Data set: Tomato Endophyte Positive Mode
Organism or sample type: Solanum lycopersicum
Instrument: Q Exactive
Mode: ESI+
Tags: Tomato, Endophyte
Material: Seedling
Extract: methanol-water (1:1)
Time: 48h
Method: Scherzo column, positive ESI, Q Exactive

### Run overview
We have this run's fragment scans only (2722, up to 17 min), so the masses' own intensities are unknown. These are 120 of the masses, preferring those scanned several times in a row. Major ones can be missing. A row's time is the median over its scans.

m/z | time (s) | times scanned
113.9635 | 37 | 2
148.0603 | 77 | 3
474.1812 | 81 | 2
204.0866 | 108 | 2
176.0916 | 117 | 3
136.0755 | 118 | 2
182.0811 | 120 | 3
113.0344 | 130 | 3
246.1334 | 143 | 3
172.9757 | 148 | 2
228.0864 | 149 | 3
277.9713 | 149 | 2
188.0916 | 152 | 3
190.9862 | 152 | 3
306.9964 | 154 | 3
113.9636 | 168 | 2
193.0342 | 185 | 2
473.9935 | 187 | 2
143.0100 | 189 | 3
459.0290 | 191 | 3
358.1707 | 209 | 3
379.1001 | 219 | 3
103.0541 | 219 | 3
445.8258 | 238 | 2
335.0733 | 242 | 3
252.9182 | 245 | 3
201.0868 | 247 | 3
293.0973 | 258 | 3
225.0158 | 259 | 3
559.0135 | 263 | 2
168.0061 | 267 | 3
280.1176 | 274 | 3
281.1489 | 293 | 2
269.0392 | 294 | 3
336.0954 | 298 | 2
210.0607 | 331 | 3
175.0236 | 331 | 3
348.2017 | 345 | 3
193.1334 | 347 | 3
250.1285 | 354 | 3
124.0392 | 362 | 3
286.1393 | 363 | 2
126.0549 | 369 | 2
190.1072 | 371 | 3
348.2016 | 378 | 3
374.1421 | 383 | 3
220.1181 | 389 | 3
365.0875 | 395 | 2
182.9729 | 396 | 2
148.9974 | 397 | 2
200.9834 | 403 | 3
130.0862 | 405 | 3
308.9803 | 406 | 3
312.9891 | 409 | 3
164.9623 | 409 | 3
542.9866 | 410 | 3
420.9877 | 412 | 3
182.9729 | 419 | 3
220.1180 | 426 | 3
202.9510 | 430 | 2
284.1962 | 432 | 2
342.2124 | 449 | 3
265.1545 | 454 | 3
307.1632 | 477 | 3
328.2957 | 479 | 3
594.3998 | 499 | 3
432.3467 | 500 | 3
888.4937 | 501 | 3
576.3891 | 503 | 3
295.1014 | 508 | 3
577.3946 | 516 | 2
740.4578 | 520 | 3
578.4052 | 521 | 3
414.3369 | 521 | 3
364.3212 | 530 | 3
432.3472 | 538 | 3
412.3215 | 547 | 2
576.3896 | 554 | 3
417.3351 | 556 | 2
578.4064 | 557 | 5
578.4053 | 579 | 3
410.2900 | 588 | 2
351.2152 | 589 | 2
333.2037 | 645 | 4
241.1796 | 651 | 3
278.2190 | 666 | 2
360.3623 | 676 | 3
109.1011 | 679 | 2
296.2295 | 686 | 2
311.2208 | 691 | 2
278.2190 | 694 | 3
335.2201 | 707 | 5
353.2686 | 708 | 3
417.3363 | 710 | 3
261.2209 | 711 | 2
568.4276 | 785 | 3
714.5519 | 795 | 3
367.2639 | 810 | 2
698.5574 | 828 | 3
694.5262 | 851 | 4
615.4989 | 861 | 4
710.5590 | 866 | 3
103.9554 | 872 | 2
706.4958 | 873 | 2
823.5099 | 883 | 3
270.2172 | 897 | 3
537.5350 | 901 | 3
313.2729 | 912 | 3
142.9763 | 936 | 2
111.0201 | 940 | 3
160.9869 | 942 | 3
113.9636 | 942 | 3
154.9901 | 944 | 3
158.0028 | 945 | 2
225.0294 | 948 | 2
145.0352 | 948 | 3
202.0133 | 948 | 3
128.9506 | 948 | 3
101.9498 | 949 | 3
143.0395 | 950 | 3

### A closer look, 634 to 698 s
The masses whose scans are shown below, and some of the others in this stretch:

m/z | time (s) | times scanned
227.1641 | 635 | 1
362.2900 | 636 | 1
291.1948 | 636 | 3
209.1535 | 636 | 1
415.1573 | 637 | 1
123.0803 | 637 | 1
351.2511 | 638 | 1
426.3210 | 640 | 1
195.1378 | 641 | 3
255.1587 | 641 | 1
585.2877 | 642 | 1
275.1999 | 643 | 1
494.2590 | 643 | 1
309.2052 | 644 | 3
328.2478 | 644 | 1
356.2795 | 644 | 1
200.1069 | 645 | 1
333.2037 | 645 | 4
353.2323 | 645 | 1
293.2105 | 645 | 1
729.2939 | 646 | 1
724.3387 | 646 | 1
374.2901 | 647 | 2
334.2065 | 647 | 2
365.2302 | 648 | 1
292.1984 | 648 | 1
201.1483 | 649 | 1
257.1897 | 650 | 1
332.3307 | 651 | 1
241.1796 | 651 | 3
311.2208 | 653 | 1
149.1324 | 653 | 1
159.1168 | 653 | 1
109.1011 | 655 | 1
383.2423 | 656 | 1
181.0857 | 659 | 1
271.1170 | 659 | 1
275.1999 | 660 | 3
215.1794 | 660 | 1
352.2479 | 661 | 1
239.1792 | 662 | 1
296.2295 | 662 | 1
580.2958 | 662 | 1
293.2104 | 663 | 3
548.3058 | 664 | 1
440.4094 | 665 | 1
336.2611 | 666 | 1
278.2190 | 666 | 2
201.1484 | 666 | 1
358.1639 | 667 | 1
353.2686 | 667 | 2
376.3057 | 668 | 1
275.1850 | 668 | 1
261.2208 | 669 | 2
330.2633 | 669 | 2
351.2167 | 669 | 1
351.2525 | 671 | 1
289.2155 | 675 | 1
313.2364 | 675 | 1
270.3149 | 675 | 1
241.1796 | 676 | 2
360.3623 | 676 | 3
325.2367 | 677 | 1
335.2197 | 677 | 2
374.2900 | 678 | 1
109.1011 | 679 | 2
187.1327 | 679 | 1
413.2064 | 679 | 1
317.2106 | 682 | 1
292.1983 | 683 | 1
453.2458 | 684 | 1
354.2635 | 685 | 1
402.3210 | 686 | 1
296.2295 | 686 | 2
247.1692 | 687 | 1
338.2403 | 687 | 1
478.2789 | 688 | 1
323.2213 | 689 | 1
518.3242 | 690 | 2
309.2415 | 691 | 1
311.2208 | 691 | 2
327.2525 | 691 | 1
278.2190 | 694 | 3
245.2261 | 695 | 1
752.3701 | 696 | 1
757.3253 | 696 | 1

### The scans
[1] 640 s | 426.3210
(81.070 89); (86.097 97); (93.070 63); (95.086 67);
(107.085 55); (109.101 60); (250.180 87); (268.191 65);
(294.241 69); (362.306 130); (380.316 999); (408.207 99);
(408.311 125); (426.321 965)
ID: Likely formula C24H43NO5 ([M+H]+, ion C24H44NO5+). Confidence 0.90.
Peaks: 426.321 = C24H44NO5+ (precursor) | 408.311 = C24H42NO4+ | 380.316 = C23H42NO3+ | 362.306 = C23H40NO2+ | 268.191 = C15H26NO3+ | 250.180 = C15H24NO2+ | 109.101 = C8H13+ | 107.085 = C8H11+ | 95.086 = C7H11+ | 93.070 = C7H9+ | 86.097 = C5H12N+ | 81.070 = C6H9+

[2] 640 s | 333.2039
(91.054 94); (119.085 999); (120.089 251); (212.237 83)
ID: Likely formula C18H30O4 ([M+Na]+, ion C18H30NaO4+). Confidence 0.90.
Peaks: 119.085 = C9H11+ | 91.054 = C7H7+

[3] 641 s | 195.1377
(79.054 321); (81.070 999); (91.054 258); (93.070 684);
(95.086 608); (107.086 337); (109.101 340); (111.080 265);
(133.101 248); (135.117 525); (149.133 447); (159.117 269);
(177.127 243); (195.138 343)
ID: The ion is C12H19O2+. May be an in-source fragment. Confidence 1.00.
Peaks: 195.138 = C12H19O2+ (precursor) | 177.127 = C12H17O+ | 159.117 = C12H15+ | 149.133 = C11H17+ | 135.117 = C10H15+ | 133.101 = C10H13+ | 111.080 = C7H11O+ | 109.101 = C8H13+ | 107.086 = C8H11+ | 95.086 = C7H11+ | 93.070 = C7H9+ | 91.054 = C7H7+ | 81.070 = C6H9+ | 79.054 = C6H7+

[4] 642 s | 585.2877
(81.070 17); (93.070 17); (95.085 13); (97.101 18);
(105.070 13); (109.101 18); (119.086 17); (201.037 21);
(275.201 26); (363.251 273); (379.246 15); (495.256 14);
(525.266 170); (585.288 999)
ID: Losses from the precursor: C2H4O2 to 525.266. Fragments with one fitting formula: 119.086 C9H11+, 109.101 C8H13+, 97.101 C7H13+, 93.070 C7H9+, 81.070 C6H9+. Ranked ion formulas (unconfirmed): C27H46NaO12+, score 0.37.

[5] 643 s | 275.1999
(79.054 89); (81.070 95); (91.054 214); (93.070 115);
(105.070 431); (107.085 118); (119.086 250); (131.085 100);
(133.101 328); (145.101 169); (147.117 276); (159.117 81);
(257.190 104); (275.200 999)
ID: The ion is C18H27O2+. Confidence 1.00. Likely class: Fatty Acyls. May be an in-source fragment.
Peaks: 275.200 = C18H27O2+ (precursor) | 257.190 = C18H25O+ | 159.117 = C12H15+ | 147.117 = C11H15+ | 145.101 = C11H13+ | 133.101 = C10H13+ | 131.085 = C10H11+ | 119.086 = C9H11+ | 107.085 = C8H11+ | 105.070 = C8H9+ | 93.070 = C7H9+ | 91.054 = C7H7+ | 81.070 = C6H9+ | 79.054 = C6H7+

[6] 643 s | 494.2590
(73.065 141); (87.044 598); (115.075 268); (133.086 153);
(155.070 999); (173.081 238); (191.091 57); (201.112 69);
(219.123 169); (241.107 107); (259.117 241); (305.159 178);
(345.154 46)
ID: Likely formula C22H36O11 ([M+NH4]+, ion C22H40NO11+). Confidence 0.86. Likely class: Carboxylic acids and derivatives. This scan alone may not settle the call.
Structure candidates for C22H36O11 [M+NH4]+, most likely first: CCOC(=O)CC(C)OC(=O)CC(C)OC(=O)CC(C)OC(=O)CC(C)OC(=O)CC(C)O (in silico) 0.15 | other 0.85
Peaks: 345.154 = C16H25O8+ | 305.159 = C14H25O7+ | 259.117 = C12H19O6+ | 241.107 = C12H17O5+ | 219.123 = C10H19O5+ | 201.112 = C10H17O4+ | 191.091 = C8H15O5+ | 173.081 = C8H13O4+ | 155.070 = C8H11O3+ | 133.086 = C6H13O3+ | 115.075 = C6H11O2+ | 87.044 = C4H7O2+ | 73.065 = C4H9O+

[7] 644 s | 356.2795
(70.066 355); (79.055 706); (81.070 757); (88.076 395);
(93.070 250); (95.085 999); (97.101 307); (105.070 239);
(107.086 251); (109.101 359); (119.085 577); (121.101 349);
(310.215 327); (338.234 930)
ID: The ion is C20H38NO4+. Confidence 0.91.
Peaks: 310.215 = C18H30O4+• | 121.101 = C9H13+ | 119.085 = C9H11+ | 109.101 = C8H13+ | 107.086 = C8H11+ | 105.070 = C8H9+ | 97.101 = C7H13+ | 95.085 = C7H11+ | 93.070 = C7H9+ | 81.070 = C6H9+ | 79.055 = C6H7+

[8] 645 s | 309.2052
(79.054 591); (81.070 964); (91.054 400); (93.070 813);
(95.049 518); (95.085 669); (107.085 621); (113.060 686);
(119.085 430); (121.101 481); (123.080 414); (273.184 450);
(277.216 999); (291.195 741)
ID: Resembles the [M+H-2H2O]+ spectrum of FA 18:2;O3 (m/z 293.2111); the precursor differs by +O. Ion formula C18H29O4+. Likely change: an extra oxygen (hydroxylated or oxidized form). Treat the relationship as a lead only.
Peaks: 291.195 = C18H27O3+ | 273.184 = C18H25O2+ | 123.080 = C8H11O+ | 121.101 = C9H13+ | 119.085 = C9H11+ | 113.060 = C6H9O2+ | 107.085 = C8H11+ | 95.085 = C7H11+ | 95.049 = C6H7O+ | 93.070 = C7H9+ | 91.054 = C7H7+ | 81.070 = C6H9+ | 79.054 = C6H7+

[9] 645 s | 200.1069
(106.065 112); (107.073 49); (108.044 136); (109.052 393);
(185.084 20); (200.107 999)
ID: Likely formula C13H13NO ([M+H]+, ion C13H14NO+). Confidence 1.00. Likely class: Benzene and substituted derivatives.
Peaks: 200.107 = C13H14NO+ (precursor) | 109.052 = C6H7NO+• | 108.044 = C6H6NO+ | 107.073 = C7H9N+• | 106.065 = C7H8N+

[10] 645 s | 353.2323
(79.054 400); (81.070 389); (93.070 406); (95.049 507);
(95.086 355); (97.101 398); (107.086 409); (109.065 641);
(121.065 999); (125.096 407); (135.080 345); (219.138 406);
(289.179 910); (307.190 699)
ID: The ion is C20H33O5+. Confidence 1.00.
Peaks: 307.190 = C18H27O4+ | 289.179 = C18H25O3+ | 219.138 = C14H19O2+ | 135.080 = C9H11O+ | 125.096 = C8H13O+ | 121.065 = C8H9O+ | 109.065 = C7H9O+ | 107.086 = C8H11+ | 97.101 = C7H13+ | 95.086 = C7H11+ | 95.049 = C6H7O+ | 93.070 = C7H9+ | 81.070 = C6H9+ | 79.054 = C6H7+

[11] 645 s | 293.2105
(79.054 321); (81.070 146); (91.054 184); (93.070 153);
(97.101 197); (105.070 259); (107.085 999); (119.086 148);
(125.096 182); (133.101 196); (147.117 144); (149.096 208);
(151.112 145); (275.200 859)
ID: The ion is C18H29O3+. Confidence 0.99.
Peaks: 275.200 = C18H27O2+ | 151.112 = C10H15O+ | 149.096 = C10H13O+ | 147.117 = C11H15+ | 133.101 = C10H13+ | 125.096 = C8H13O+ | 119.086 = C9H11+ | 107.085 = C8H11+ | 105.070 = C8H9+ | 97.101 = C7H13+ | 93.070 = C7H9+ | 91.054 = C7H7+ | 81.070 = C6H9+ | 79.054 = C6H7+

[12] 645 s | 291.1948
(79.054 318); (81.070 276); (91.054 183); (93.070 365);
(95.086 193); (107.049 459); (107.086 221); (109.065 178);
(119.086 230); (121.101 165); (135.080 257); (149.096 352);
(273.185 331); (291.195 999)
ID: Level 3: related to the [M+H]+ ion of 5-[2-(furan-3-yl)ethyl]-8a-(hydroxymethyl)-5,6-dimethyl-3,4,4a,6,7,8-hexahydronaphthalene-1-carboxylic acid, CC1CCC2(CO)C(C(=O)O)=CCCC2C1(C)CCc1ccoc1, with -C2H2O (-42.0106 Da). Likely C18H26O3, observed as [M+H]+. The link is tentative.
Peaks: 291.195 = C18H27O3+ (precursor) | 273.185 = C18H25O2+ | 149.096 = C10H13O+ | 135.080 = C9H11O+ | 121.101 = C9H13+ | 119.086 = C9H11+ | 109.065 = C7H9O+ | 107.086 = C8H11+ | 107.049 = C7H7O+ | 95.086 = C7H11+ | 93.070 = C7H9+ | 91.054 = C7H7+ | 81.070 = C6H9+ | 79.054 = C6H7+

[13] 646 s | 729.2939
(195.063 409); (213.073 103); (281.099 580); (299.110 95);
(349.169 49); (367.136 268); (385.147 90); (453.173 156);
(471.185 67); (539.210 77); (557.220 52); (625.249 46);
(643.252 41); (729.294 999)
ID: Likely formula C32H50O17 ([M+Na]+, ion C32H50NaO17+). Confidence 0.99. Likely class: Carboxylic acids and derivatives.
Structure candidates for C32H50O17 [M+Na]+, most likely first: CC(O)CC(=O)OC(C)CC(=O)OC(C)CC(=O)OC(C)CC(=O)OC(C)CC(=O)OC(C)CC(=O)OC(C)CC(=O)OC(C)CC(=O)O (in silico) 0.23 | other 0.77
Peaks: 729.294 = C32H50NaO17+ (precursor) | 557.220 = C24H38NaO13+ | 539.210 = C24H36NaO12+ | 453.173 = C20H30NaO10+ | 385.147 = C16H26NaO9+ | 367.136 = C16H24NaO8+ | 299.110 = C12H20NaO7+ | 281.099 = C12H18NaO6+ | 213.073 = C8H14NaO5+ | 195.063 = C8H12NaO4+

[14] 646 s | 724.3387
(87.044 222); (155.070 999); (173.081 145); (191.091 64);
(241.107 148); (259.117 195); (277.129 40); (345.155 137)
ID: Elutes with scan 13, and the two masses fit one molecule, C32H50O17, as [M+Na]+ there and [M+NH4]+ here. That would make the ion C32H54NO17+.
Structure candidates for C32H50O17 [M+NH4]+, most likely first: CC(O)CC(=O)OC(C)CC(=O)OC(C)CC(=O)OC(C)CC(=O)OC(C)CC(=O)OC(C)CC(=O)OC(C)CC(=O)OC(C)CC(=O)O (in silico) 0.24 | other 0.76
Peaks: 345.155 = C16H25O8+ | 277.129 = C12H21O7+ | 259.117 = C12H19O6+ | 241.107 = C12H17O5+ | 191.091 = C8H15O5+ | 173.081 = C8H13O4+ | 155.070 = C8H11O3+ | 87.044 = C4H7O2+

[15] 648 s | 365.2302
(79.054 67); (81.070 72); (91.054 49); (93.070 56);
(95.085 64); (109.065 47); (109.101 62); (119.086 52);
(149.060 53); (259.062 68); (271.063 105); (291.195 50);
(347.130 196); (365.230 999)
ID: Tentative composition C21H33O5+. This scan alone may not settle the call. Confidence 0.60.
Peaks: 365.230 = C21H33O5+ (precursor) | 291.195 = C18H27O3+ | 149.060 = C9H9O2+ | 119.086 = C9H11+ | 109.101 = C8H13+ | 109.065 = C7H9O+ | 95.085 = C7H11+ | 93.070 = C7H9+ | 91.054 = C7H7+ | 81.070 = C6H9+ | 79.054 = C6H7+

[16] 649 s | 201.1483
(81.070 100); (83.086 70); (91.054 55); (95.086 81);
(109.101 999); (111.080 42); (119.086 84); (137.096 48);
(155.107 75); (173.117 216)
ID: The ion is C11H21O3+. Confidence 1.00. Likely class: Fatty Acyls.
Peaks: 173.117 = C9H17O3+ | 155.107 = C9H15O2+ | 137.096 = C9H13O+ | 119.086 = C9H11+ | 111.080 = C7H11O+ | 109.101 = C8H13+ | 95.086 = C7H11+ | 91.054 = C7H7+ | 83.086 = C6H11+ | 81.070 = C6H9+

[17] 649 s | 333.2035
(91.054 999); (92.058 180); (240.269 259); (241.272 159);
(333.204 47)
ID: Likely formula C18H30O4 ([M+Na]+, ion C18H30NaO4+). Confidence 0.98.
Peaks: 333.204 = C18H30NaO4+ (precursor) | 91.054 = C7H7+

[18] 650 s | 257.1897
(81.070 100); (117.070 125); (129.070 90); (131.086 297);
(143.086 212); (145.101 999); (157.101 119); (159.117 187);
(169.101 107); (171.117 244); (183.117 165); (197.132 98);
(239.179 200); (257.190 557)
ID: The ion is C18H25O+. Confidence 1.00.
Peaks: 257.190 = C18H25O+ (precursor) | 239.179 = C18H23+ | 197.132 = C15H17+ | 183.117 = C14H15+ | 171.117 = C13H15+ | 169.101 = C13H13+ | 159.117 = C12H15+ | 157.101 = C12H13+ | 145.101 = C11H13+ | 143.086 = C11H11+ | 131.086 = C10H11+ | 129.070 = C10H9+ | 117.070 = C9H9+ | 81.070 = C6H9+

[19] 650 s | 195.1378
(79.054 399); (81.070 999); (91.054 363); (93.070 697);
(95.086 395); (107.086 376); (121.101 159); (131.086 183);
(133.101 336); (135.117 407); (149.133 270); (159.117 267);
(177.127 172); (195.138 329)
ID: The ion is C12H19O2+. May be an in-source fragment. Confidence 1.00.
Peaks: 195.138 = C12H19O2+ (precursor) | 177.127 = C12H17O+ | 159.117 = C12H15+ | 149.133 = C11H17+ | 135.117 = C10H15+ | 133.101 = C10H13+ | 131.086 = C10H11+ | 121.101 = C9H13+ | 107.086 = C8H11+ | 95.086 = C7H11+ | 93.070 = C7H9+ | 91.054 = C7H7+ | 81.070 = C6H9+ | 79.054 = C6H7+

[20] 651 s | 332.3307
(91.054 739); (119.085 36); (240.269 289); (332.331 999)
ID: [M]+ of C23H42N: Benzyl-dimethyl-tetradecylammonium, CCCCCCCCCCCCCC[N+](C)(C)Cc1ccccc1, or an isomer much like it. Confidence 0.99. Likely class: Benzene and substituted derivatives.
Peaks: 332.331 = C23H42N+ (precursor) | 240.269 = C16H34N+ | 119.085 = C9H11+ | 91.054 = C7H7+

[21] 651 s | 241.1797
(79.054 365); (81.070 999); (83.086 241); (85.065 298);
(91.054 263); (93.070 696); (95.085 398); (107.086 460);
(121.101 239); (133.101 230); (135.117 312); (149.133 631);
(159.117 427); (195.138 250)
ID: The ion is C14H25O3+. Confidence 0.98.
Peaks: 195.138 = C12H19O2+ | 159.117 = C12H15+ | 149.133 = C11H17+ | 135.117 = C10H15+ | 121.101 = C9H13+ | 107.086 = C8H11+ | 95.085 = C7H11+ | 93.070 = C7H9+ | 91.054 = C7H7+ | 85.065 = C5H9O+ | 83.086 = C6H11+ | 81.070 = C6H9+ | 79.054 = C6H7+

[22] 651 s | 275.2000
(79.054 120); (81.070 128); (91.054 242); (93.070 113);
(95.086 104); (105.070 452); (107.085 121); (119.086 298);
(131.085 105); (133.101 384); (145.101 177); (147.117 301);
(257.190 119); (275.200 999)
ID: The ion is C18H27O2+. Confidence 1.00. Likely class: Fatty Acyls.
Peaks: 275.200 = C18H27O2+ (precursor) | 257.190 = C18H25O+ | 147.117 = C11H15+ | 145.101 = C11H13+ | 133.101 = C10H13+ | 131.085 = C10H11+ | 119.086 = C9H11+ | 107.085 = C8H11+ | 105.070 = C8H9+ | 95.086 = C7H11+ | 93.070 = C7H9+ | 91.054 = C7H7+ | 81.070 = C6H9+ | 79.054 = C6H7+

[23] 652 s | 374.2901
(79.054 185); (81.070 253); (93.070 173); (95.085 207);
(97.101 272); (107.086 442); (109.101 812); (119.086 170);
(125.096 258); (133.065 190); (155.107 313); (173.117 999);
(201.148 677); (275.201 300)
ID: The ion is C20H40NO5+. Confidence 0.92.
Peaks: 275.201 = C18H27O2+ | 201.148 = C11H21O3+ | 173.117 = C9H17O3+ | 155.107 = C9H15O2+ | 133.065 = C9H9O+ | 125.096 = C8H13O+ | 119.086 = C9H11+ | 109.101 = C8H13+ | 107.086 = C8H11+ | 97.101 = C7H13+ | 95.085 = C7H11+ | 93.070 = C7H9+ | 81.070 = C6H9+ | 79.054 = C6H7+

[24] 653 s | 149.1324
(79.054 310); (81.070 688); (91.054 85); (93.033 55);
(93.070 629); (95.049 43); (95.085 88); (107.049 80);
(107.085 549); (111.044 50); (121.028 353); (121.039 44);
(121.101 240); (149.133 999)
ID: The ion is C11H17+. Confidence 1.00.
Peaks: 149.133 = C11H17+ (precursor) | 121.101 = C9H13+ | 107.085 = C8H11+ | 95.085 = C7H11+ | 93.070 = C7H9+ | 91.054 = C7H7+ | 81.070 = C6H9+ | 79.054 = C6H7+

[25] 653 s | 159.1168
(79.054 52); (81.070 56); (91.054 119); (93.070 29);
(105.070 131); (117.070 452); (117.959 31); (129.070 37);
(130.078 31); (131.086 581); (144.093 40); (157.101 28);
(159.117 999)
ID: The ion is C12H15+. Confidence 1.00.
Peaks: 159.117 = C12H15+ (precursor) | 131.086 = C10H11+ | 129.070 = C10H9+ | 117.070 = C9H9+ | 105.070 = C8H9+ | 93.070 = C7H9+ | 91.054 = C7H7+ | 81.070 = C6H9+ | 79.054 = C6H7+

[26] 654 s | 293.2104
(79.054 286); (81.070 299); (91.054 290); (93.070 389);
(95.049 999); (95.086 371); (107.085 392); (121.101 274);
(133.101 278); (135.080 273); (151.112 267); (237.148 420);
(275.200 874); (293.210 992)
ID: The ion is C18H29O3+. Confidence 1.00. Likely class: Fatty Acyls.
Peaks: 293.210 = C18H29O3+ (precursor) | 275.200 = C18H27O2+ | 237.148 = C14H21O3+ | 151.112 = C10H15O+ | 135.080 = C9H11O+ | 133.101 = C10H13+ | 121.101 = C9H13+ | 107.085 = C8H11+ | 95.086 = C7H11+ | 95.049 = C6H7O+ | 93.070 = C7H9+ | 91.054 = C7H7+ | 81.070 = C6H9+ | 79.054 = C6H7+

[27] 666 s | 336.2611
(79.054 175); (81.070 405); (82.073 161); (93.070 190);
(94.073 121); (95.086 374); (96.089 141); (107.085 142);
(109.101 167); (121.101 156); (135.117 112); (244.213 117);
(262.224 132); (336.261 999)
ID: A weak lead: MG 18:3, C21H36O4, [M+H-H2O]+. The selected precursor is its M+1 isotope peak. Confidence 0.56.

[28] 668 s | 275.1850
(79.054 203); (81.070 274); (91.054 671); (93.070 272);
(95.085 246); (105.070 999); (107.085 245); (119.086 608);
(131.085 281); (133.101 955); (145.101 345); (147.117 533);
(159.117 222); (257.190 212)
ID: Likely formula C14H26O5 ([M+H]+, ion C14H27O5+). Confidence 0.76.
Peaks: 159.117 = C12H15+ | 147.117 = C11H15+ | 145.101 = C11H13+ | 133.101 = C10H13+ | 131.085 = C10H11+ | 119.086 = C9H11+ | 107.085 = C8H11+ | 105.070 = C8H9+ | 95.085 = C7H11+ | 93.070 = C7H9+ | 91.054 = C7H7+ | 81.070 = C6H9+ | 79.054 = C6H7+

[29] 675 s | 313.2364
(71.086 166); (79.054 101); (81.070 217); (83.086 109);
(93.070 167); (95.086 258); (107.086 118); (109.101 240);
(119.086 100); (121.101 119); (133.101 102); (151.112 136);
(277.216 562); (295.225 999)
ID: Likely formula C18H32O4 ([M+H]+, ion C18H33O4+). Confidence 0.79.
Peaks: 277.216 = C18H29O2+ | 151.112 = C10H15O+ | 133.101 = C10H13+ | 121.101 = C9H13+ | 119.086 = C9H11+ | 109.101 = C8H13+ | 107.086 = C8H11+ | 95.086 = C7H11+ | 93.070 = C7H9+ | 83.086 = C6H11+ | 81.070 = C6H9+ | 79.054 = C6H7+ | 71.086 = C5H11+

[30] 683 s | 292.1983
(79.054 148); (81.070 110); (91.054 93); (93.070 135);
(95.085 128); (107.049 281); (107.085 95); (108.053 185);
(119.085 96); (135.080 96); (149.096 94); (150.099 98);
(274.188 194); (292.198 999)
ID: The ion is C18H27O3+. The selected precursor is its M+1 isotope peak. Confidence 0.98.

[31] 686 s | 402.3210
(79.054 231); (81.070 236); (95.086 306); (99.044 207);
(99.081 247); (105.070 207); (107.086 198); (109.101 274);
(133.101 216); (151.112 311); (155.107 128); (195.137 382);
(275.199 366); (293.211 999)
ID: Tentative composition C22H44NO5+. Confidence 0.54.
Peaks: 155.107 = C9H15O2+ | 151.112 = C10H15O+ | 133.101 = C10H13+ | 109.101 = C8H13+ | 107.086 = C8H11+ | 105.070 = C8H9+ | 99.081 = C6H11O+ | 99.044 = C5H7O2+ | 95.086 = C7H11+ | 81.070 = C6H9+ | 79.054 = C6H7+

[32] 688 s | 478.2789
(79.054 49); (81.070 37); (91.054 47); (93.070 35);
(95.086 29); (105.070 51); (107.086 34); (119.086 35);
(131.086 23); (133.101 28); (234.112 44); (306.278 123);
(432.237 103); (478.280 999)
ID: Tentative composition C26H40NO7+. Confidence 0.82.
Peaks: 478.280 = C26H40NO7+ (precursor) | 432.237 = C24H34NO6+ | 306.278 = C20H36NO+ | 234.112 = C13H16NO3+ | 133.101 = C10H13+ | 131.086 = C10H11+ | 119.086 = C9H11+ | 107.086 = C8H11+ | 105.070 = C8H9+ | 95.086 = C7H11+ | 93.070 = C7H9+ | 91.054 = C7H7+ | 81.070 = C6H9+ | 79.054 = C6H7+

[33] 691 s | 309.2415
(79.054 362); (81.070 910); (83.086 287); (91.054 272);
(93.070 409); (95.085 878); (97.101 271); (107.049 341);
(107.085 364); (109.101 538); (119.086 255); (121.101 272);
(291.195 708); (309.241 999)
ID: A weak lead: MG 16:2, C19H34O4, [M+H-H2O]+. Confidence 0.56.
Peaks: 309.241 = C19H33O3+ (precursor) | 121.101 = C9H13+ | 119.086 = C9H11+ | 109.101 = C8H13+ | 107.085 = C8H11+ | 107.049 = C7H7O+ | 97.101 = C7H13+ | 95.085 = C7H11+ | 93.070 = C7H9+ | 91.054 = C7H7+ | 83.086 = C6H11+ | 81.070 = C6H9+ | 79.054 = C6H7+

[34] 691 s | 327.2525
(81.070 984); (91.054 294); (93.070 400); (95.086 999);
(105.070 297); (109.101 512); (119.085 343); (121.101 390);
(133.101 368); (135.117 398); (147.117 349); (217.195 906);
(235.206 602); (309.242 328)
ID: A weak lead: MG 16:2, C19H34O4, [M+H]+. Confidence 0.68.
Peaks: 309.242 = C19H33O3+ | 235.206 = C16H27O+ | 217.195 = C16H25+ | 147.117 = C11H15+ | 135.117 = C10H15+ | 133.101 = C10H13+ | 121.101 = C9H13+ | 119.085 = C9H11+ | 109.101 = C8H13+ | 105.070 = C8H9+ | 95.086 = C7H11+ | 93.070 = C7H9+ | 91.054 = C7H7+ | 81.070 = C6H9+

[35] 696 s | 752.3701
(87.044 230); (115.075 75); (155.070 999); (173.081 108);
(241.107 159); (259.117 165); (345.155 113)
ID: Likely formula C34H54O17 ([M+NH4]+, ion C34H58NO17+). Confidence 0.89. Likely class: Carboxylic acids and derivatives. This ion alone may not settle the call.
Peaks: 345.155 = C16H25O8+ | 259.117 = C12H19O6+ | 241.107 = C12H17O5+ | 173.081 = C8H13O4+ | 155.070 = C8H11O3+ | 115.075 = C6H11O2+ | 87.044 = C4H7O2+

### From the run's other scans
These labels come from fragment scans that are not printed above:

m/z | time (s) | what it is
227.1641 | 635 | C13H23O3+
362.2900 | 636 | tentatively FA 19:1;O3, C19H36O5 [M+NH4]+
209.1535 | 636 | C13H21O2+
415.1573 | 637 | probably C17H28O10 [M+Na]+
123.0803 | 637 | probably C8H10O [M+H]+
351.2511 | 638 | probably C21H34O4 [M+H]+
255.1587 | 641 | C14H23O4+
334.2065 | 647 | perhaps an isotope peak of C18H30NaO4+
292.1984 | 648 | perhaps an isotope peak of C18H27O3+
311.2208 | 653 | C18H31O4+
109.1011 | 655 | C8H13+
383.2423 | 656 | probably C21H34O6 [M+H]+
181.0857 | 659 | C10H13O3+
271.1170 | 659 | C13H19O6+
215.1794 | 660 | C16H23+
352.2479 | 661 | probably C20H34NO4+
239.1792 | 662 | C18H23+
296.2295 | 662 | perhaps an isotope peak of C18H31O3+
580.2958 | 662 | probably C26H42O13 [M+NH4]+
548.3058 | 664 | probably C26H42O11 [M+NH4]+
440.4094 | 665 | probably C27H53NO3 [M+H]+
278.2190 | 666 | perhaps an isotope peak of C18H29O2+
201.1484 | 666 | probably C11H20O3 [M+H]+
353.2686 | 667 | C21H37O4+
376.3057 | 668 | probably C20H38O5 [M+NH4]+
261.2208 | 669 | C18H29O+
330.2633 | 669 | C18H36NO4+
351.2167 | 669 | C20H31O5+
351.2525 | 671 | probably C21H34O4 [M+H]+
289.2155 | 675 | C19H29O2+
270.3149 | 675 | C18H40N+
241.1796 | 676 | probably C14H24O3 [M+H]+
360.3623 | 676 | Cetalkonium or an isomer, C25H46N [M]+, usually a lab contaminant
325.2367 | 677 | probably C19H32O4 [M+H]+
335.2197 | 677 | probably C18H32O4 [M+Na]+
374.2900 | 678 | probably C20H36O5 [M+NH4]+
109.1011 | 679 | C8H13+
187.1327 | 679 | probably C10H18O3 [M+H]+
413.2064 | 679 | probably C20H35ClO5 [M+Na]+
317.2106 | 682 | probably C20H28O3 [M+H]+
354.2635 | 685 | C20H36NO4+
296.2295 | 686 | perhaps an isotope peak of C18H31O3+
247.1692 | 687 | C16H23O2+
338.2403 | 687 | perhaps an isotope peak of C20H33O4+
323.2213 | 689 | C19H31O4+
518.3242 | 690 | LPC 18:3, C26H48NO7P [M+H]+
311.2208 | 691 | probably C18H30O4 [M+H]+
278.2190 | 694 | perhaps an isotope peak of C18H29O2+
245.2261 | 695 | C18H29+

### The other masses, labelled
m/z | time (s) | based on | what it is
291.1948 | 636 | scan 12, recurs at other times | probably C18H26O3 [M+H]+ (perhaps background, or a peak's tail)
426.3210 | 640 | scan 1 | probably C24H43NO5 [M+H]+
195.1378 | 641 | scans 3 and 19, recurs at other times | C12H19O2+ (perhaps background, or a peak's tail)
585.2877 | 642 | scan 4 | unassigned
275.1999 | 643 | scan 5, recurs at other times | C18H27O2+ (perhaps background, or a peak's tail)
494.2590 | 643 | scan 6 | probably C22H36O11 [M+NH4]+
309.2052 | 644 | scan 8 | C18H29O4+
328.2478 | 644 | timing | probably [M+NH4]+ of the molecule that gives 333.2037 (C18H30O4)
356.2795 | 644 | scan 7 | C20H38NO4+
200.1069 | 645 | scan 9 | probably C13H13NO [M+H]+
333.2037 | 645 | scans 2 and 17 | probably C18H30O4 [M+Na]+
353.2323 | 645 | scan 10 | C20H33O5+
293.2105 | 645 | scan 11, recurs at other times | C18H29O3+ (perhaps background, or a peak's tail)
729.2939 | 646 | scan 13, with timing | probably [M+Na]+ of the molecule that gives 724.3387 (C32H50O17)
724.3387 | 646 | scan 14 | probably C32H50O17 [M+NH4]+
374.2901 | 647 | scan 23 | C20H40NO5+
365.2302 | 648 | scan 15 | tentatively C21H33O5+
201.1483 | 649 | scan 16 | C11H21O3+
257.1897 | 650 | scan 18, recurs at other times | C18H25O+ (perhaps background, or a peak's tail)
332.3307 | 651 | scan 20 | Benzyl-dimethyl-tetradecylammonium or an isomer, C23H42N [M]+, usually a lab contaminant
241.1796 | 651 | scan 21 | C14H25O3+
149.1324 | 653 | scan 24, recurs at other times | C11H17+ (perhaps background, or a peak's tail)
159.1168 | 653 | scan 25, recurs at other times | C12H15+ (perhaps background, or a peak's tail)
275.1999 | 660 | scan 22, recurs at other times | C18H27O2+ (perhaps background, or a peak's tail)
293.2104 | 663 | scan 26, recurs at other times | C18H29O3+ (perhaps background, or a peak's tail)
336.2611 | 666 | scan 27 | perhaps an isotope peak of C21H35O3+
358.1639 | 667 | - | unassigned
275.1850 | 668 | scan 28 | probably C14H26O5 [M+H]+
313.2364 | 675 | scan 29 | probably C18H32O4 [M+H]+
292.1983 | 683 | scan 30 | perhaps an isotope peak of C18H27O3+
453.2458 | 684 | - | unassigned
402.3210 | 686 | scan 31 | tentatively C22H44NO5+
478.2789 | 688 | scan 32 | tentatively C26H40NO7+
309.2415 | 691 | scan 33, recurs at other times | tentatively MG 16:2, C19H34O4 [M+H-H2O]+ (perhaps background, or a peak's tail)
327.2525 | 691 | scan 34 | tentatively MG 16:2, C19H34O4 [M+H]+
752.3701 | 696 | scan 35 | probably C34H54O17 [M+NH4]+
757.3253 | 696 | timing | probably [M+Na]+ of the molecule that gives 752.3701 (C34H54O17)

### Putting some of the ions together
- At 645 s, 2 masses probably come from one molecule, C18H30O4: 333.2037 [M+Na]+ and 328.2478 [M+NH4]+.
- At 646 s, 2 masses probably come from one molecule, C32H50O17: 724.3387 [M+NH4]+ and 729.2939 [M+Na]+.
- At 696 s, 2 masses probably come from one molecule, C34H54O17: 752.3701 [M+NH4]+ and 757.3253 [M+Na]+.